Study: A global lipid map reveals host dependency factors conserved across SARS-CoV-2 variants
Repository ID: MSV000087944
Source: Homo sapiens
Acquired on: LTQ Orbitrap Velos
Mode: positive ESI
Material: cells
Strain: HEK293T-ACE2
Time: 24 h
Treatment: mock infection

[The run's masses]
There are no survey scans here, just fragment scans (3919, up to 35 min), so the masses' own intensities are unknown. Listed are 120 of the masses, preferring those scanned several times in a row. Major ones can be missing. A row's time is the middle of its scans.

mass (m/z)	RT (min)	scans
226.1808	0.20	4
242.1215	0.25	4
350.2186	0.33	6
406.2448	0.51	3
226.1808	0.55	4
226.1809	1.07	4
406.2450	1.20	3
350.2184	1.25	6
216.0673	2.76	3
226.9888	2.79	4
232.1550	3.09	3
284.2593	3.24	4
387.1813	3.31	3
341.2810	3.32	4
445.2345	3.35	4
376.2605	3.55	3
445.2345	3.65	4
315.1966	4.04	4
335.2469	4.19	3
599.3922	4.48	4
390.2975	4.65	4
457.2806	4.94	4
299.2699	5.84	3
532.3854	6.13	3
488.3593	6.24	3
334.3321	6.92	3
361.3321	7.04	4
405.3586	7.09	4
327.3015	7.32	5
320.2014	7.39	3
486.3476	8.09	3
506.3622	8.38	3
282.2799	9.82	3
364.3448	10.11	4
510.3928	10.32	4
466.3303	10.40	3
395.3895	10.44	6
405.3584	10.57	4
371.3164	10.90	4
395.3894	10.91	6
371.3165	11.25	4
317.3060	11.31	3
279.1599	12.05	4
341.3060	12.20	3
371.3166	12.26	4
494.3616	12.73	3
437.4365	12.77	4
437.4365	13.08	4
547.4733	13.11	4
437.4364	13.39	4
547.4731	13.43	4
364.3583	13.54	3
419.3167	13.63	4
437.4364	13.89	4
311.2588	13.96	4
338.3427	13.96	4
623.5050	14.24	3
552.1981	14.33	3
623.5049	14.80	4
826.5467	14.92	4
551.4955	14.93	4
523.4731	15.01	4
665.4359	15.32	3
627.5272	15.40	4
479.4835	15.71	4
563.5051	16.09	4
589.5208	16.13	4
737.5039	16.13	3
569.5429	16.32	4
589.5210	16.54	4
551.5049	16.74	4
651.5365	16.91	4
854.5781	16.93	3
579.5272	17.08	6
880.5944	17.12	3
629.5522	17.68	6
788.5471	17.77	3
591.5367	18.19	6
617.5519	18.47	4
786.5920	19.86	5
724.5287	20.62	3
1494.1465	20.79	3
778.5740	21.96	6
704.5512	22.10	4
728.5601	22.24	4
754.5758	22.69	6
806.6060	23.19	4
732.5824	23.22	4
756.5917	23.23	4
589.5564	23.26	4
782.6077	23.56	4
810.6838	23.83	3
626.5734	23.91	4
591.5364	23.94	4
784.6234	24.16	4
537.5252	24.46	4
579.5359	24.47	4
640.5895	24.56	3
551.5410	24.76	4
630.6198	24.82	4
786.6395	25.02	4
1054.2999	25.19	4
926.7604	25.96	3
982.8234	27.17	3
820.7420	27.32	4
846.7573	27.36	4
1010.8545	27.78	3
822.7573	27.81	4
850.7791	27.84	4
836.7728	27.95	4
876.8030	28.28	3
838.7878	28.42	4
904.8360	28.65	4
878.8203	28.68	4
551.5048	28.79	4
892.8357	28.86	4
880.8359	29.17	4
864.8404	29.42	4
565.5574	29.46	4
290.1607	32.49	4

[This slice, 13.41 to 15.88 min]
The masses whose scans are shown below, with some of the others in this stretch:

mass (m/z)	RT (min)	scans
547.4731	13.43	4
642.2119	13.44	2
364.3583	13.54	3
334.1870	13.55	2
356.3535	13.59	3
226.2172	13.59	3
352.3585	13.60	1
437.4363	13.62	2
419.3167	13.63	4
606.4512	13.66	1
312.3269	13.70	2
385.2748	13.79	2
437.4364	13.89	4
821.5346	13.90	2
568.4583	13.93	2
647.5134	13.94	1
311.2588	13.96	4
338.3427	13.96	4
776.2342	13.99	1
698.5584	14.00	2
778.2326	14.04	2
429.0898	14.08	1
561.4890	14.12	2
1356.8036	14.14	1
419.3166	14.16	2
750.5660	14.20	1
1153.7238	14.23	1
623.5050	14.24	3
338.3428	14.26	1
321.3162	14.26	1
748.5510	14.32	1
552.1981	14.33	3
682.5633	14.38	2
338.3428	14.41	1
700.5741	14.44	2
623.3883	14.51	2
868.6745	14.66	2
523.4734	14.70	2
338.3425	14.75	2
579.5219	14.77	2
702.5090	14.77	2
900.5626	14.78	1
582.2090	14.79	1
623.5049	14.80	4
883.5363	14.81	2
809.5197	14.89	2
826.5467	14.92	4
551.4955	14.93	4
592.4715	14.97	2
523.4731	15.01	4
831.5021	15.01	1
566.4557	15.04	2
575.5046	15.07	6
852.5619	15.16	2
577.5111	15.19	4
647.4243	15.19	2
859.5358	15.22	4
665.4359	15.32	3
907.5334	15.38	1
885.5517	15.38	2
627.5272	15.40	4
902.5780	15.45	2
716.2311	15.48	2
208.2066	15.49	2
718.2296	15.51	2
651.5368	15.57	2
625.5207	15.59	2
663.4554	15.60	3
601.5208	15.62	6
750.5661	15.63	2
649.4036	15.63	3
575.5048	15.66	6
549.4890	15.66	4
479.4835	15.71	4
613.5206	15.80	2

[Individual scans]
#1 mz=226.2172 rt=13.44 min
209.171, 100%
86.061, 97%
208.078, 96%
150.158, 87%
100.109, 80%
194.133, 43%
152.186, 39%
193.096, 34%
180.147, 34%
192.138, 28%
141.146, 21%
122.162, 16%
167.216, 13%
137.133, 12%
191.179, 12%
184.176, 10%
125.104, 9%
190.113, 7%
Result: Best ion formula, uncertain: C14H28NO+. Some main peaks are unassigned, so the spectrum may be mixed.

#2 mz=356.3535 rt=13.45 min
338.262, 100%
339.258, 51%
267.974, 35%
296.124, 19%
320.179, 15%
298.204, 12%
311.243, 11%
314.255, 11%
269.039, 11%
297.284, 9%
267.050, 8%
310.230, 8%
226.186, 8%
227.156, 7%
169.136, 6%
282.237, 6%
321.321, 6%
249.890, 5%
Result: Best ion formula, uncertain: C22H46NO2+. Some main peaks are unassigned, so the spectrum may be mixed.

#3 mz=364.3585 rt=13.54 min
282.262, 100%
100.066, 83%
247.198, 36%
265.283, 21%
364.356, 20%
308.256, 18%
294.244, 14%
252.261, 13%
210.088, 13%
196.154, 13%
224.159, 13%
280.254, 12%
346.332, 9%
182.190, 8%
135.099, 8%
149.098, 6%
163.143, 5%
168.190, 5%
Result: Best ion formula, uncertain: C24H46NO+. This scan alone may not settle the call. Some main peaks are unassigned, so the spectrum may be mixed.

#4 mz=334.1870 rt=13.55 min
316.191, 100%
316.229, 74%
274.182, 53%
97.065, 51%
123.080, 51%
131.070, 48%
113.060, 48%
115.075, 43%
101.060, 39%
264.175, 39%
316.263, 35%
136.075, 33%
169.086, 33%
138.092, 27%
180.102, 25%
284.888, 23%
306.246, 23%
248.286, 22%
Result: Best ion formula, uncertain: C15H28NO7+. This spectrum alone may not be enough to confirm it.

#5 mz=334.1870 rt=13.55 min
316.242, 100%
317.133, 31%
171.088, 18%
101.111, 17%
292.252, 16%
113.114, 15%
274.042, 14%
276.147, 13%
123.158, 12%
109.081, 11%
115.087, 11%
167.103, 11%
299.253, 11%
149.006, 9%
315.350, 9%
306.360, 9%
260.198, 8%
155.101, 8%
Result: Low-mass fragments fit 171.088 C6H11N4O2+, 115.087 C5H11N2O+. Formula: undetermined. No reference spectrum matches.

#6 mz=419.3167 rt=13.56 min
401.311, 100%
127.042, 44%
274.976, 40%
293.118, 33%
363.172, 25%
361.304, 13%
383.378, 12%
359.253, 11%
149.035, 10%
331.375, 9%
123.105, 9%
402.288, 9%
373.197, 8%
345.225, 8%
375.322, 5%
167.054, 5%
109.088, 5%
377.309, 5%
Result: Best ion formula, uncertain: C26H43O4+. Some main peaks are unassigned, so the spectrum may be mixed.

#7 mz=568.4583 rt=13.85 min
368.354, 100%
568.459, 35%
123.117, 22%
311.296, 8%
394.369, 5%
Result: Best ion formula, uncertain: C33H62NO6+. Estimated probability 0.85.
Fragment ions:
m/z 568.459 C33H62NO6+ (precursor)
m/z 394.369 C25H48NO2+ (C8H14O4 lost)
m/z 368.354 C23H46NO2+
m/z 311.296 C20H39O2+
m/z 123.117 C9H15+

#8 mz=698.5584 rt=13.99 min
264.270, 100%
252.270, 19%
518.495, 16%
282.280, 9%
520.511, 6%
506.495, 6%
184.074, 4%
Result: hexosylceramide; HexCer 18:1;O2/16:1; C40H75NO8; [M+H]+.
Fragment ions:
m/z 520.511 C34H66NO2+ (C6H10O6 lost)
m/z 518.495 C34H64NO2+ (C6H12O6 lost)
m/z 506.495 C33H64NO2+ (C7H12O6 lost)
m/z 282.280 C18H36NO+
m/z 264.270 C18H34N+
m/z 252.270 C17H34N+

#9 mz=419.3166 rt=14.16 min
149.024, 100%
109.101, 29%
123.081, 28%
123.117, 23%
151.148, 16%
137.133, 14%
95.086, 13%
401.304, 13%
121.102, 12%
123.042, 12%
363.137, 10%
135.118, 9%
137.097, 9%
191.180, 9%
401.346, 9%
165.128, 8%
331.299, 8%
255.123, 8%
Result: Best ion formula, uncertain: C26H43O4+. Estimated probability 0.86.
Fragment ions:
m/z 331.299 C23H39O+ (C3H4O3 lost)
m/z 191.180 C14H23+
m/z 165.128 C11H17O+
m/z 151.148 C11H19+
m/z 149.024 C8H5O3+
m/z 137.133 C10H17+
m/z 137.097 C9H13O+
m/z 135.118 C10H15+
m/z 123.117 C9H15+
m/z 123.081 C8H11O+
m/z 121.102 C9H13+
m/z 109.101 C8H13+
m/z 95.086 C7H11+

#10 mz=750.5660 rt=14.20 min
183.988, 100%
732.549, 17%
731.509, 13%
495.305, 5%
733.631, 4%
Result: Ranked ion formulas (unconfirmed): C40H81NO9P+, score 0.28. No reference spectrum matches.

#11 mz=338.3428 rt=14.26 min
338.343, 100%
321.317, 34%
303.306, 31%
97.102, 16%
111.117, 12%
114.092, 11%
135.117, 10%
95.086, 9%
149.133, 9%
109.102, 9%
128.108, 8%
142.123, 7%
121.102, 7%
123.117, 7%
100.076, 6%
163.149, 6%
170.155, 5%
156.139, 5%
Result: C22H43NO, seen as [M+H]+: FA 22:1 amide. Double-bond position and branching are not determined. Compound class: fatty acid amide.
Fragment ions:
m/z 338.343 C22H44NO+ (precursor)
m/z 321.317 C22H41O+ (NH3 lost)
m/z 303.306 C22H39+ (H2O + NH3 lost)
m/z 170.155 C10H20NO+ (C12H24 lost)
m/z 163.149 C12H19+
m/z 156.139 C9H18NO+ (C13H26 lost)
m/z 149.133 C11H17+
m/z 142.123 C8H16NO+ (C14H28 lost)
m/z 135.117 C10H15+
m/z 128.108 C7H14NO+
m/z 123.117 C9H15+
m/z 121.102 C9H13+
m/z 114.092 C6H12NO+
m/z 111.117 C8H15+
m/z 109.102 C8H13+
m/z 97.102 C7H13+

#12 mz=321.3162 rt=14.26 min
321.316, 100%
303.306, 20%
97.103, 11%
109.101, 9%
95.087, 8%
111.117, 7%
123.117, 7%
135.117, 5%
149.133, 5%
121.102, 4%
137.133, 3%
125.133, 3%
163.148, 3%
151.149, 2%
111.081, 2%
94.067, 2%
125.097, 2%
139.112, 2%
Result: Elutes with scan 11, and the two masses fit one molecule, C22H43NO, as [M+H]+ there and [M+H-NH3]+ here. The ion is then C22H41O+.
Fragment ions:
m/z 321.316 C22H41O+ (precursor)
m/z 303.306 C22H39+ (H2O lost)
m/z 163.148 C12H19+ (C10H22O lost)
m/z 151.149 C11H19+ (C11H22O lost)
m/z 149.133 C11H17+ (C11H24O lost)
m/z 139.112 C9H15O+ (C13H26 lost)
m/z 137.133 C10H17+ (C12H24O lost)
m/z 135.117 C10H15+ (C12H26O lost)
m/z 125.133 C9H17+ (C13H24O lost)
m/z 125.097 C8H13O+ (C14H28 lost)
m/z 123.117 C9H15+ (C13H26O lost)
m/z 121.102 C9H13+
m/z 111.117 C8H15+
m/z 111.081 C7H11O+
m/z 109.101 C8H13+

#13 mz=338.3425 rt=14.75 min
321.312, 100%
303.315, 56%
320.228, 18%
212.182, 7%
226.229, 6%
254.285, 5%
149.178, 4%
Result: Best ion formula, uncertain: C22H44NO+.

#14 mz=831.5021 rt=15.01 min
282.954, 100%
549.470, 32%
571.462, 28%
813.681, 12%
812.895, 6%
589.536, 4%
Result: Best ion formula, uncertain: C41H77NaO13P+. This scan alone may not settle the call.

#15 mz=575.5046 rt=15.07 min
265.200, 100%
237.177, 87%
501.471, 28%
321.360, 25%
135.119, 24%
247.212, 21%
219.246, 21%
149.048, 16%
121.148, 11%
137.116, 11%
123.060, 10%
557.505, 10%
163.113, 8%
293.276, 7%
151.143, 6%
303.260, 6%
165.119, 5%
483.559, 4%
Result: Best ion formula, uncertain: C37H67O4+. This scan alone may not settle the call. Some main peaks are unassigned, so the spectrum may be mixed.

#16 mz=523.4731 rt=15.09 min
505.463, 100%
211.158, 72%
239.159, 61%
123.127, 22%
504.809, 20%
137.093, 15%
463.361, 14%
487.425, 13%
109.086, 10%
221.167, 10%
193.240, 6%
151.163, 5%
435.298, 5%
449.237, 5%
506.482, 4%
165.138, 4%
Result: Best ion formula, uncertain: C33H63O4+. Some main peaks are unassigned, so the spectrum may be mixed.

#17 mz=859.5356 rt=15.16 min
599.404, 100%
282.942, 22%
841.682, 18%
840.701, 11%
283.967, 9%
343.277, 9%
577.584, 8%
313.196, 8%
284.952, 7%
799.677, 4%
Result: Best ion formula, uncertain: C45H80O13P+. This scan alone may not settle the call.

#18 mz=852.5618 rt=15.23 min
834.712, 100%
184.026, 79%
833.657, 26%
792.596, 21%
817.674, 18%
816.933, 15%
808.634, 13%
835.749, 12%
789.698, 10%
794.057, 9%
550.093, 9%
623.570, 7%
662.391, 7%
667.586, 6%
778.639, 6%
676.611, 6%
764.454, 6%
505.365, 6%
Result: Best ion formula, uncertain: C43H83NO13P+. This ion alone may not settle the call. Some main peaks are unassigned, so the spectrum may be mixed.

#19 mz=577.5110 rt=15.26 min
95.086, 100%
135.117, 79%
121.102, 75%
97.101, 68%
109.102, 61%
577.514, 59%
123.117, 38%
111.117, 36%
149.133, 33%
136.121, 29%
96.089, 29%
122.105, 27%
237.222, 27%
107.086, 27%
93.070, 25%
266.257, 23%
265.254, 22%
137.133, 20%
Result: Low-mass fragments fit 149.133 C11H17+, 137.133 C10H17+, 135.117 C10H15+, 123.117 C9H15+, 121.102 C9H13+, 111.117 C8H15+, 109.102 C8H13+, 107.086 C8H11+, 97.101 C7H13+, 95.086 C7H11+, 93.070 C7H9+. Formula: undetermined. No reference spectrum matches.

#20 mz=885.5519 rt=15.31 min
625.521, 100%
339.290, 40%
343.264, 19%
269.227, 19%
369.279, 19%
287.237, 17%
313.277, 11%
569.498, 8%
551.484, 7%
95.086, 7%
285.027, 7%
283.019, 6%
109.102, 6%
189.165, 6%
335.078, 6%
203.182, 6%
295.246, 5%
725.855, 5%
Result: C47H82O13P+; most likely C47H81O13P as [M+H]+. No structure assigned. Estimated probability 0.94. Class: Glycerophospholipids.
Fragment ions:
m/z 569.498 C38H65O3+
m/z 343.264 C23H35O2+
m/z 339.290 C21H39O3+
m/z 335.078 C16H15O8+
m/z 287.237 C20H31O+
m/z 269.227 C20H29+
m/z 189.165 C14H21+
m/z 109.102 C8H13+
m/z 95.086 C7H11+

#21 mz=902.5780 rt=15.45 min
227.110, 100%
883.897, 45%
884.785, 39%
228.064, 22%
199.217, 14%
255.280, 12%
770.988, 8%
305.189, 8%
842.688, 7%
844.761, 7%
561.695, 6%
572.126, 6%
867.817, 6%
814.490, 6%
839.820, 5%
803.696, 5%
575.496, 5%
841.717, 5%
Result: Best ion formula, uncertain: C47H85NO13P+. This scan alone may not settle the call.

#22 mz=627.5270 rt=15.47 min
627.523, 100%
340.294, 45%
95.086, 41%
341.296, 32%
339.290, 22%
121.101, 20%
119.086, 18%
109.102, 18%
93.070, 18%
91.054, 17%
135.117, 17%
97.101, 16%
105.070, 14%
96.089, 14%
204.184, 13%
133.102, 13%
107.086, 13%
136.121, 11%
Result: Low-mass fragments fit 135.117 C10H15+, 133.102 C10H13+, 121.101 C9H13+, 119.086 C9H11+, 109.102 C8H13+, 107.086 C8H11+, 105.070 C8H9+, 97.101 C7H13+, 95.086 C7H11+, 93.070 C7H9+, 91.054 C7H7+. Commonly read as 91.054 (benzyl or tropylium), though other structures fit. Formula: undetermined. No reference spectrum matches.

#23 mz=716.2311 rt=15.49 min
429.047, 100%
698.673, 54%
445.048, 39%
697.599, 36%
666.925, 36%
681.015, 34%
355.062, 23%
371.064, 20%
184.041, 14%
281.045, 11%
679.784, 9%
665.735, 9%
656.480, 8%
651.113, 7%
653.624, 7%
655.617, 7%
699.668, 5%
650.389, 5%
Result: Reads as siloxane background ion. This scan alone may not settle the call. Estimated probability 0.93.

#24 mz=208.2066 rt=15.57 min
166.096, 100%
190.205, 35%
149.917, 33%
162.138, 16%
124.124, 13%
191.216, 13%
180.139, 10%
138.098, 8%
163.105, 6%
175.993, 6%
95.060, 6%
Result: Best ion formula, uncertain: C14H26N+. This scan alone may not settle the call. Some main peaks are unassigned, so the spectrum may be mixed.

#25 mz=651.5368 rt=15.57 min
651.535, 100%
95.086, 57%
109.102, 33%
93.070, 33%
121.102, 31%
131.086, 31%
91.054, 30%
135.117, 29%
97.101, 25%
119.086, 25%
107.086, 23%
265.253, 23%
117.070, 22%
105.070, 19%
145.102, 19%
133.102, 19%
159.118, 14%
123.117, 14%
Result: C43H71O4+; most likely C43H72O5 as [M+H-H2O]+. No structure assigned. Estimated probability 0.90. Class: Glycerolipids.
Fragment ions:
m/z 651.535 C43H71O4+ (precursor)
m/z 265.253 C18H33O+
m/z 159.118 C12H15+
m/z 145.102 C11H13+
m/z 135.117 C10H15+
m/z 133.102 C10H13+
m/z 131.086 C10H11+
m/z 123.117 C9H15+
m/z 121.102 C9H13+
m/z 119.086 C9H11+
m/z 117.070 C9H9+
m/z 109.102 C8H13+
m/z 107.086 C8H11+
m/z 105.070 C8H9+
m/z 97.101 C7H13+
m/z 95.086 C7H11+
m/z 93.070 C7H9+
m/z 91.054 C7H7+

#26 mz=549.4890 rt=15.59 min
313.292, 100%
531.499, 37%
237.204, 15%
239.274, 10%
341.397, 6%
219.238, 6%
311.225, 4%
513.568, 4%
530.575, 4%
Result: Ion formula C35H65O4+; adduct and structure open. This scan alone may not settle the call. Some main peaks are unassigned, so the spectrum may be mixed.

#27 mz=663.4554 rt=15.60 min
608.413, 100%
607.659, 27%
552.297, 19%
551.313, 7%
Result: Ion formula C42H64O4P+; adduct and structure open. This scan alone may not settle the call.

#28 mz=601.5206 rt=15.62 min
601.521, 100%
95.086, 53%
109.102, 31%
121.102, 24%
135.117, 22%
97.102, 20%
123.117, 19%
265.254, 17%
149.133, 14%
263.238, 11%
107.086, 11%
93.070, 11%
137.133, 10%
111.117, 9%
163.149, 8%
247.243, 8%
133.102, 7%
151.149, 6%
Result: C39H69O4+; most likely C39H70O5 as [M+H-H2O]+. No structure assigned. Estimated probability 0.84.
Fragment ions:
m/z 601.521 C39H69O4+ (precursor)
m/z 265.254 C18H33O+
m/z 263.238 C18H31O+
m/z 247.243 C18H31+
m/z 163.149 C12H19+
m/z 151.149 C11H19+
m/z 149.133 C11H17+
m/z 137.133 C10H17+
m/z 135.117 C10H15+
m/z 133.102 C10H13+
m/z 123.117 C9H15+
m/z 121.102 C9H13+
m/z 111.117 C8H15+
m/z 109.102 C8H13+
m/z 107.086 C8H11+
m/z 97.102 C7H13+
m/z 95.086 C7H11+
m/z 93.070 C7H9+

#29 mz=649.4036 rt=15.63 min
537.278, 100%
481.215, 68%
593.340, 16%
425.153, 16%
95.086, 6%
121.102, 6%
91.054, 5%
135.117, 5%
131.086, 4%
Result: Precursor loses C4H8 to 593.340. Low-mass fragments fit 121.102 C9H13+, 95.086 C7H11+. Ranked ion formulas (unconfirmed): C40H58O5P+, score 0.23. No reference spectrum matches.

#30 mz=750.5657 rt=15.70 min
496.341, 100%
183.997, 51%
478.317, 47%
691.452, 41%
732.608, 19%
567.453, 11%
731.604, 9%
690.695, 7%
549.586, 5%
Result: Best ion formula, uncertain: C40H81NO9P+. This scan alone may not settle the call.

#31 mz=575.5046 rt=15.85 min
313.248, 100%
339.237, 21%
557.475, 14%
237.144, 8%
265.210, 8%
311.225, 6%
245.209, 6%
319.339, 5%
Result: Ion formula C37H67O4+; adduct and structure open. This scan alone may not settle the call. Some main peaks are unassigned, so the spectrum may be mixed.

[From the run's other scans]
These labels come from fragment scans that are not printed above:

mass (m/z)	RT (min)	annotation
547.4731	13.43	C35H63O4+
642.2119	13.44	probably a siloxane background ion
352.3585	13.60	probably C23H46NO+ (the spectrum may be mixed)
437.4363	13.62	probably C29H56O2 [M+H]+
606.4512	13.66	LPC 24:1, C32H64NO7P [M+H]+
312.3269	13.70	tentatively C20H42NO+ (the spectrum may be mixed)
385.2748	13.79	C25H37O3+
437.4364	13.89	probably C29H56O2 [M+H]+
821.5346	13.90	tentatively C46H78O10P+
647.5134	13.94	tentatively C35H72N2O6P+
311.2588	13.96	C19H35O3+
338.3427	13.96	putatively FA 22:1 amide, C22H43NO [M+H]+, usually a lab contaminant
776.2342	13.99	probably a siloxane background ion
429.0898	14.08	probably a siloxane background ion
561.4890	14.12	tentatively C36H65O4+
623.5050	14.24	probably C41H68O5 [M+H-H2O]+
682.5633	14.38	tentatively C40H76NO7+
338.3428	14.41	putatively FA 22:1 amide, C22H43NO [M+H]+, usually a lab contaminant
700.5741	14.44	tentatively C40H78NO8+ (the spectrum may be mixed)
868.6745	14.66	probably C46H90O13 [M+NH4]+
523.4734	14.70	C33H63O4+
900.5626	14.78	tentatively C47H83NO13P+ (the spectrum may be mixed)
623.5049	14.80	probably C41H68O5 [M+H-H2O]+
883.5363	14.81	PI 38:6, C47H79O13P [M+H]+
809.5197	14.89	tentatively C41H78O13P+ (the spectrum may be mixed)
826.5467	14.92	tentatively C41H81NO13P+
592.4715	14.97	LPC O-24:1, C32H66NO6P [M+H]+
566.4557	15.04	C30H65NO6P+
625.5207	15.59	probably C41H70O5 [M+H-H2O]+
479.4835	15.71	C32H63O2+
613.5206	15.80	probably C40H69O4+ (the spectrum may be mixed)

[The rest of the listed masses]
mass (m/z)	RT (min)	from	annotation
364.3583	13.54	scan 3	tentatively C24H46NO+ (the spectrum may be mixed)
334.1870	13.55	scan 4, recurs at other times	tentatively C15H28NO7+ (perhaps background, or a peak's tail)
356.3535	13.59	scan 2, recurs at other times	tentatively C22H46NO2+ (the spectrum may be mixed) (perhaps background, or a peak's tail)
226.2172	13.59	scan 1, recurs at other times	tentatively C14H28NO+ (the spectrum may be mixed) (perhaps background, or a peak's tail)
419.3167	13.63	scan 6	tentatively C26H43O4+ (the spectrum may be mixed)
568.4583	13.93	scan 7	tentatively C33H62NO6+
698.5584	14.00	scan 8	HexCer 18:1;O2/16:1, C40H75NO8 [M+H]+
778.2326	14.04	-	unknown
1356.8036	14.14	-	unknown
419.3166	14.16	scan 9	tentatively C26H43O4+
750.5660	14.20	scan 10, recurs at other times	unknown (perhaps background, or a peak's tail)
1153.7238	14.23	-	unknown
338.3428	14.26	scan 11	putatively FA 22:1 amide, C22H43NO [M+H]+, usually a lab contaminant
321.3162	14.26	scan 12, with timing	probably [M+H-NH3]+ of the molecule that gives 338.3428 (putatively FA 22:1 amide), usually a lab contaminant
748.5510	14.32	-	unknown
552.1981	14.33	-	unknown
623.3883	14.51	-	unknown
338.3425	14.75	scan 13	tentatively C22H44NO+
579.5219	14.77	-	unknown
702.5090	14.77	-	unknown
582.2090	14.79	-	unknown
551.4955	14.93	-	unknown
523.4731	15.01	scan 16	tentatively C33H63O4+ (the spectrum may be mixed)
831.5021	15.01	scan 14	tentatively C41H77NaO13P+
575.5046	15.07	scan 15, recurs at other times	tentatively C37H67O4+ (the spectrum may be mixed) (perhaps background, or a peak's tail)
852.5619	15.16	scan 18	tentatively C43H83NO13P+ (the spectrum may be mixed)
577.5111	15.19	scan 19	unknown
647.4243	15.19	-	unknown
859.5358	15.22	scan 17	tentatively C45H80O13P+
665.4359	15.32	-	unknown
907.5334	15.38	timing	probably [M+Na]+ of the molecule that gives 885.5517 (C47H81O13P)
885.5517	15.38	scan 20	probably C47H81O13P [M+H]+
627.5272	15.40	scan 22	unknown
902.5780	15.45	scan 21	tentatively C47H85NO13P+
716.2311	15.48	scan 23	probably a siloxane background ion
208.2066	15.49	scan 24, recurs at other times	tentatively C14H26N+ (the spectrum may be mixed) (perhaps background, or a peak's tail)
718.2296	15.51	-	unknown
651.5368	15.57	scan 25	probably C43H72O5 [M+H-H2O]+
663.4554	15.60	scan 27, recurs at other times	probably C42H64O4P+ (perhaps background, or a peak's tail)
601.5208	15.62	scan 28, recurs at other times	probably C39H70O5 [M+H-H2O]+ (perhaps background, or a peak's tail)
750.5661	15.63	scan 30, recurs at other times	tentatively C40H81NO9P+ (perhaps background, or a peak's tail)
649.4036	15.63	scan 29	unknown
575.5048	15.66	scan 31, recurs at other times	probably C37H67O4+ (the spectrum may be mixed) (perhaps background, or a peak's tail)
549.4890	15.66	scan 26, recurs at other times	probably C35H65O4+ (the spectrum may be mixed) (perhaps background, or a peak's tail)

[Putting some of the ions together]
- At 14.26 min, 2 masses probably come from one molecule, putatively FA 22:1 amide (C22H43NO), usually a lab contaminant: 338.3428 [M+H]+ and 321.3162 [M+H-NH3]+.
- At 15.38 min, 2 masses probably come from one molecule, C47H81O13P: 885.5517 [M+H]+ and 907.5334 [M+Na]+.